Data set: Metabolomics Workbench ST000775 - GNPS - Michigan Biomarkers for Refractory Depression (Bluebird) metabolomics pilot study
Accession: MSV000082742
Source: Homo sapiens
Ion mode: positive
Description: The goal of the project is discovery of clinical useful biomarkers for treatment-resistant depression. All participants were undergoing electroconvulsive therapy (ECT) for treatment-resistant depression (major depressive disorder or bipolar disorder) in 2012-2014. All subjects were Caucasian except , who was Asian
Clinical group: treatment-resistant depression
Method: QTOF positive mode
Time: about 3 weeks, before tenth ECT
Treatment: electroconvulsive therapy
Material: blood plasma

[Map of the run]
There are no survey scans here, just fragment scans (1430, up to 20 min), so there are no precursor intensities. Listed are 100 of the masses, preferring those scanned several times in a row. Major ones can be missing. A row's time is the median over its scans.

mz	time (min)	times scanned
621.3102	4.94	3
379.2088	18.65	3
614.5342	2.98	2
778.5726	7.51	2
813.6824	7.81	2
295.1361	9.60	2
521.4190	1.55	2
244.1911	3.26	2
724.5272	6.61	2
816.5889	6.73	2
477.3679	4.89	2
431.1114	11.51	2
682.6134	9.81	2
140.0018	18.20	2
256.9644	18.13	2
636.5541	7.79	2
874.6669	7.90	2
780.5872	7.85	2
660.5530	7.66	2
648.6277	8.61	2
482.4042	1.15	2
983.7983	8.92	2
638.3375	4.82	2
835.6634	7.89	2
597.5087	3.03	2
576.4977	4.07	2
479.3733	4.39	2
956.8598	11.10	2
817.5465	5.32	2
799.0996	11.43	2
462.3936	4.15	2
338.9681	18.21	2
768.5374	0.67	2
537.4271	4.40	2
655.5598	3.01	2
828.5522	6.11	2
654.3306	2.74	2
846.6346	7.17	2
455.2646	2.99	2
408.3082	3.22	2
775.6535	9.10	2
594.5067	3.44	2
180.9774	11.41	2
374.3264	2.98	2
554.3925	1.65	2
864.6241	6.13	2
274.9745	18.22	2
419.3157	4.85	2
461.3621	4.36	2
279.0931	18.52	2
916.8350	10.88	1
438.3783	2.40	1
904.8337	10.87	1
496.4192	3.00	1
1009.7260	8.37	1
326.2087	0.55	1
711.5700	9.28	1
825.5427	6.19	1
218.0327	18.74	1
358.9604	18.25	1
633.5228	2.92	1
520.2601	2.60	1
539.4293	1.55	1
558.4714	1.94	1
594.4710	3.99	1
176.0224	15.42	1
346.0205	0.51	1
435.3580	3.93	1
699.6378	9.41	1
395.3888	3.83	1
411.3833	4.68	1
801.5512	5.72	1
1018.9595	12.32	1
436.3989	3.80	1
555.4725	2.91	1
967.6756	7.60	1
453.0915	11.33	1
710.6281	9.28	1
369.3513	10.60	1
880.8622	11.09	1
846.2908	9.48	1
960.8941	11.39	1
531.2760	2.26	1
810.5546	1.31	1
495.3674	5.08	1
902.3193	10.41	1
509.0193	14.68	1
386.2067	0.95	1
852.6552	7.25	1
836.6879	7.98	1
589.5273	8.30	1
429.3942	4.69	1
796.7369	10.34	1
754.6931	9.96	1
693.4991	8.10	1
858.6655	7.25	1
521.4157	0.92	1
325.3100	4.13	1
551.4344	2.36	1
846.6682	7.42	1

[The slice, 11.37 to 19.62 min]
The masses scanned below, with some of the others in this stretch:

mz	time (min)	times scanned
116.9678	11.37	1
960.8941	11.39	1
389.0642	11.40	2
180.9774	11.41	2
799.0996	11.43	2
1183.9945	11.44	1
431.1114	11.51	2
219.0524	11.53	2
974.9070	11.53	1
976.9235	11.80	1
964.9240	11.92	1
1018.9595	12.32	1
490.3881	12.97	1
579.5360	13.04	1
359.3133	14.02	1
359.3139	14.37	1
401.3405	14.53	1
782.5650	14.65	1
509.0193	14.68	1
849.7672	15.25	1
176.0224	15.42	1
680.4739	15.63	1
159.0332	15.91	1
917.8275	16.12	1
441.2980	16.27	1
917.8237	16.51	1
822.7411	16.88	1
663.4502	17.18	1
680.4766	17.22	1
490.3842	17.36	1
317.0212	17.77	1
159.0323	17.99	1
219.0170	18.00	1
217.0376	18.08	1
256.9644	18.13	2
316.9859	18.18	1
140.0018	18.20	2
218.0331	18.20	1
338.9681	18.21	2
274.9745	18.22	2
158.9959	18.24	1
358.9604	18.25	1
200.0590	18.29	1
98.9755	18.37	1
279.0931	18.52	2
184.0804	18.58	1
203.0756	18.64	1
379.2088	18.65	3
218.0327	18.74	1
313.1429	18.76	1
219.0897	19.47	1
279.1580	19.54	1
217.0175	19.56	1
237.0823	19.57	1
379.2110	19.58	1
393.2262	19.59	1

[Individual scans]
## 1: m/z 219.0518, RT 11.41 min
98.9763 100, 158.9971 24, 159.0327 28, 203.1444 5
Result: Reads as metal adduct ion.

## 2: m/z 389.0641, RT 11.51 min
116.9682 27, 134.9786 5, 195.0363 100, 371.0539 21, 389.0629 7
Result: Possibly a dimer of the ion at 195.0363. Mass differences fit H2O to 371.0539. No confident formula. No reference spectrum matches.

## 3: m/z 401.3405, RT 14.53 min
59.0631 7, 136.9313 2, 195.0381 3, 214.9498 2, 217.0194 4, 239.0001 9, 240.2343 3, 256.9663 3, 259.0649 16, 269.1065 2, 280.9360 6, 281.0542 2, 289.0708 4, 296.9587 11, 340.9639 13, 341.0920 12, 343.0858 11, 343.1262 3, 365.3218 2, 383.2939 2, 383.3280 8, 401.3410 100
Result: Best ion formula, uncertain: C27H45O2+.

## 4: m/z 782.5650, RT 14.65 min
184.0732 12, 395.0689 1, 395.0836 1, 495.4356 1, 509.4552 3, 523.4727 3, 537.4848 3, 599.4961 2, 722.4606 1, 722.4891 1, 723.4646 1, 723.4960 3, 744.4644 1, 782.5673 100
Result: Best ion formula, uncertain: C42H82NNaO8P+. Class: Glycerophospholipids.
Assigned peaks: 723.4960: C39H73NaO8P+ loss of C3H9N; 782.5673: C42H82NNaO8P+ (precursor)

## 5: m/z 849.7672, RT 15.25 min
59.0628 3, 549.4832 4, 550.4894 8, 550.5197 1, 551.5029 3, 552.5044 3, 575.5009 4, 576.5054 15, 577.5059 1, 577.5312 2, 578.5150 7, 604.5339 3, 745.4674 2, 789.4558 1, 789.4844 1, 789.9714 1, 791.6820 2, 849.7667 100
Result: Best ion formula, uncertain: C53H102NO6+. What was isolated is the M+1 isotope of that ion.

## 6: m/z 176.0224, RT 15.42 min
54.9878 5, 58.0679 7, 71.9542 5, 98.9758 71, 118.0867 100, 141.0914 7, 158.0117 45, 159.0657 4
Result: Mass differences fit H2O to 158.0117. No confident formula. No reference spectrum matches.

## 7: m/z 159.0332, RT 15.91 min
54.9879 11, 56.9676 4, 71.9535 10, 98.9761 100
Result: Reads as inorganic or metal-containing ion.

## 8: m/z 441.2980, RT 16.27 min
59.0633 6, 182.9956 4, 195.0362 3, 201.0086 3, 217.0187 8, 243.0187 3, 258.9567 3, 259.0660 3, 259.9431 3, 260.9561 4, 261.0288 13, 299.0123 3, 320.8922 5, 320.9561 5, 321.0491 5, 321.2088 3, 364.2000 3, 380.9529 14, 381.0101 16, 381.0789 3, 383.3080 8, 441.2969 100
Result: Best ion formula, uncertain: C26H42NaO4+. This ion alone may not settle the call.

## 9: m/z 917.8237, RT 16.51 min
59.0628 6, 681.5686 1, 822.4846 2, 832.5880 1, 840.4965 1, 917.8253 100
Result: Best ion formula, uncertain: C57H109N2O6+. This ion alone may not settle the call.

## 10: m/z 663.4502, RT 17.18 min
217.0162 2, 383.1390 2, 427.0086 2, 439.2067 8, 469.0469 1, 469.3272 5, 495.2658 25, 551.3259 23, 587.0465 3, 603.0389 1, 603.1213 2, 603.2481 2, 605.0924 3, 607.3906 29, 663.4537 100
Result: Best ion formula, uncertain: C42H64O4P+. This ion alone may not settle the call.
Assigned peaks: 439.2067: C26H32O4P+; 495.2658: C30H40O4P+; 607.3906: C38H56O4P+ loss of C4H8; 663.4537: C42H64O4P+ (precursor)

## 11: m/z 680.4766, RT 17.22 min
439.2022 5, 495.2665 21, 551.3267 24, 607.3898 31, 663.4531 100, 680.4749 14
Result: Likely Tris(2,4-di-tert-butylphenyl)phosphate, CC(C)(C)c1ccc(OP(=O)(Oc2ccc(C(C)(C)C)cc2C(C)(C)C)Oc2ccc(C(C)(C)C)cc2C(C)(C)C)c(C(C)(C)C)c1 or a close isomer (C42H63O4P, [M+NH4]+). Class: Organic phosphoric acids and derivatives.
Assigned peaks: 439.2022: C26H32O4P+; 495.2665: C30H40O4P+; 551.3267: C34H48O4P+; 607.3898: C38H56O4P+ loss of C4H11N; 663.4531: C42H64O4P+ loss of NH3; 680.4749: C42H67NO4P+ (precursor)
Candidates for C42H63O4P [M+NH4]+, with the chance of each: Tris(2,4-di-tert-butylphenyl)phosphate, CC(C)(C)c1ccc(OP(=O)(Oc2ccc(C(C)(C)C)cc2C(C)(C)C)Oc2ccc(C(C)(C)C)cc2C(C)(C)C)c(C(C)(C)C)c1: 0.36; tris(3,5-ditert-butylphenyl) phosphate, CC(C)(C)c1cc(OP(=O)(Oc2cc(C(C)(C)C)cc(C(C)(C)C)c2)Oc2cc(C(C)(C)C)cc(C(C)(C)C)c2)cc(C(C)(C)C)c1: 0.04; not listed: 0.60

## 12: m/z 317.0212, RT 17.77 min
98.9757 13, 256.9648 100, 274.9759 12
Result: Reads as inorganic or metal-containing ion.

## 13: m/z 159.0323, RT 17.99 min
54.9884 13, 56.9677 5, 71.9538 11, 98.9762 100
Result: Reads as inorganic or metal-containing ion.

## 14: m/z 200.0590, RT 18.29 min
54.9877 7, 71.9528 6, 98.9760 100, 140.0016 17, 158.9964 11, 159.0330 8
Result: Probably not a sample metabolite as such: calcium adduct ion, CaC7H14NO3+.

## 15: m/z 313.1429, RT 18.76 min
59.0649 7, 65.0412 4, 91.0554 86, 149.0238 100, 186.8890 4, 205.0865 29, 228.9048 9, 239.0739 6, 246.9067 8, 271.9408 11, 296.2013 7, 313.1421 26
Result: Best ion formula, uncertain: C19H21O4+. This spectrum alone may not be enough to confirm it.
Assigned peaks: 91.0554: C7H7+; 149.0238: C8H5O3+; 205.0865: C12H13O3+; 313.1421: C19H21O4+ (precursor)
Candidates for C19H20O4 [M+H]+, with the chance of each: Benzyl butyl phthalate, CCCCOC(=O)c1ccccc1C(=O)OCc1ccccc1: 0.48; not listed: 0.52

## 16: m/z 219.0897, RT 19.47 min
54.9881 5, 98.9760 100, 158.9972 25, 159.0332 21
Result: Reads as metal adduct ion.

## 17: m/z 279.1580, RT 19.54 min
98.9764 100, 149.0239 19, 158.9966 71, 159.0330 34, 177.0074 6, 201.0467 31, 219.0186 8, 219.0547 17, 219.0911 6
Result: Probably not a sample metabolite as such: calcium adduct ion, CaC10H27N2O4+.

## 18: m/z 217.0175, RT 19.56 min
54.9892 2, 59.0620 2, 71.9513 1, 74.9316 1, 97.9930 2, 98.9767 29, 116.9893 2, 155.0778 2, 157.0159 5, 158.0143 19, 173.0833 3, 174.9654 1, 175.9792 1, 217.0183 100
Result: Probably not a sample metabolite as such: iron adduct ion, FeC10H11NO+.

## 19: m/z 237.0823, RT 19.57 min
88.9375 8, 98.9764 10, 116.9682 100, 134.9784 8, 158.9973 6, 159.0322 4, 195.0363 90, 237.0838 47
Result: Reads as inorganic or metal-containing ion.

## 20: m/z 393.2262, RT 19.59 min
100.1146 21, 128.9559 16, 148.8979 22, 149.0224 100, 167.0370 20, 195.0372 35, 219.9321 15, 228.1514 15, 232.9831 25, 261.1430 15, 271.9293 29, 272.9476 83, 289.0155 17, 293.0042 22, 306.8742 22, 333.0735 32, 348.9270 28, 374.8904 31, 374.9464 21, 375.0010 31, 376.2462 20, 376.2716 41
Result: No confident formula. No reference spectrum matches.

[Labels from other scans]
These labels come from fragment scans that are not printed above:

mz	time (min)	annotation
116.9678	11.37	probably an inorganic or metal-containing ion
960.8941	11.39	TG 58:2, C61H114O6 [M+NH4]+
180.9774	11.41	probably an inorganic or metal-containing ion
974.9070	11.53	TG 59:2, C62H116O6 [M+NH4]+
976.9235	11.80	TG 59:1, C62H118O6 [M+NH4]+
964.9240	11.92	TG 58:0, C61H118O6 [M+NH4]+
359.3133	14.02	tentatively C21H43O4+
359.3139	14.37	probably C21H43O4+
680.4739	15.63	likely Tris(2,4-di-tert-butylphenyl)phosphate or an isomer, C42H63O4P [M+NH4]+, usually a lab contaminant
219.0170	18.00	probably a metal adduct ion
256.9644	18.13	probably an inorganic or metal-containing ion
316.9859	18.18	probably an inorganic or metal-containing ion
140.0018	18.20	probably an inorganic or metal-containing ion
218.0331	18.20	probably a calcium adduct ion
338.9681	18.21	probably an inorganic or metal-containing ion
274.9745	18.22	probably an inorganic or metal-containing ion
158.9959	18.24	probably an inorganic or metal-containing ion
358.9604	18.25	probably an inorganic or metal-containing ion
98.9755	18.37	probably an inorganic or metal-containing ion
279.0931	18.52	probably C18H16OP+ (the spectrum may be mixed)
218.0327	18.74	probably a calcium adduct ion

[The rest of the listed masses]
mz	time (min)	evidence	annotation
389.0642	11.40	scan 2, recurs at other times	no label (perhaps background, or a peak's tail)
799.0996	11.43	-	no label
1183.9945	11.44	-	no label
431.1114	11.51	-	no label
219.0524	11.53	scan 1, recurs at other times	probably a metal adduct ion (perhaps background, or a peak's tail)
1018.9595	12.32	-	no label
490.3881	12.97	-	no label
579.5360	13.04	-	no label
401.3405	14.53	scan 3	tentatively C27H45O2+
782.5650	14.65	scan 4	tentatively C42H82NNaO8P+
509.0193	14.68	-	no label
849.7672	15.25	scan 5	perhaps an isotope peak of C53H102NO6+
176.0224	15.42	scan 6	no label
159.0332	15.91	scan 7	probably an inorganic or metal-containing ion
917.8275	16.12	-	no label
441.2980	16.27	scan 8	tentatively C26H42NaO4+
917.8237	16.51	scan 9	tentatively C57H109N2O6+
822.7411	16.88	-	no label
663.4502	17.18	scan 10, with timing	probably [M+H]+ of the molecule that gives 680.4766 (likely Tris(2,4-di-tert-butylphenyl)phosphate or an isomer), usually a lab contaminant
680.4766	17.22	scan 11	likely Tris(2,4-di-tert-butylphenyl)phosphate or an isomer, C42H63O4P [M+NH4]+, usually a lab contaminant
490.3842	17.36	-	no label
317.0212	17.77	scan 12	probably an inorganic or metal-containing ion
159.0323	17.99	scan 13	probably an inorganic or metal-containing ion
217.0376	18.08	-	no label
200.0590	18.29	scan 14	probably a calcium adduct ion
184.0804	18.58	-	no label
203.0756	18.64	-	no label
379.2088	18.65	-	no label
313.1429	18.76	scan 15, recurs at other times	tentatively C19H21O4+ (perhaps background, or a peak's tail)
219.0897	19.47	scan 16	probably a metal adduct ion
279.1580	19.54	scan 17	probably a calcium adduct ion
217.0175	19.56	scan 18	probably an iron adduct ion
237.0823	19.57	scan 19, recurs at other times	probably an inorganic or metal-containing ion (perhaps background, or a peak's tail)
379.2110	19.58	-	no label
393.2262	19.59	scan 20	no label

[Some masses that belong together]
- At 17.22 min, 2 masses probably come from one molecule, likely Tris(2,4-di-tert-butylphenyl)phosphate or an isomer (C42H63O4P), usually a lab contaminant: 680.4766 [M+NH4]+ and 663.4502 [M+H]+.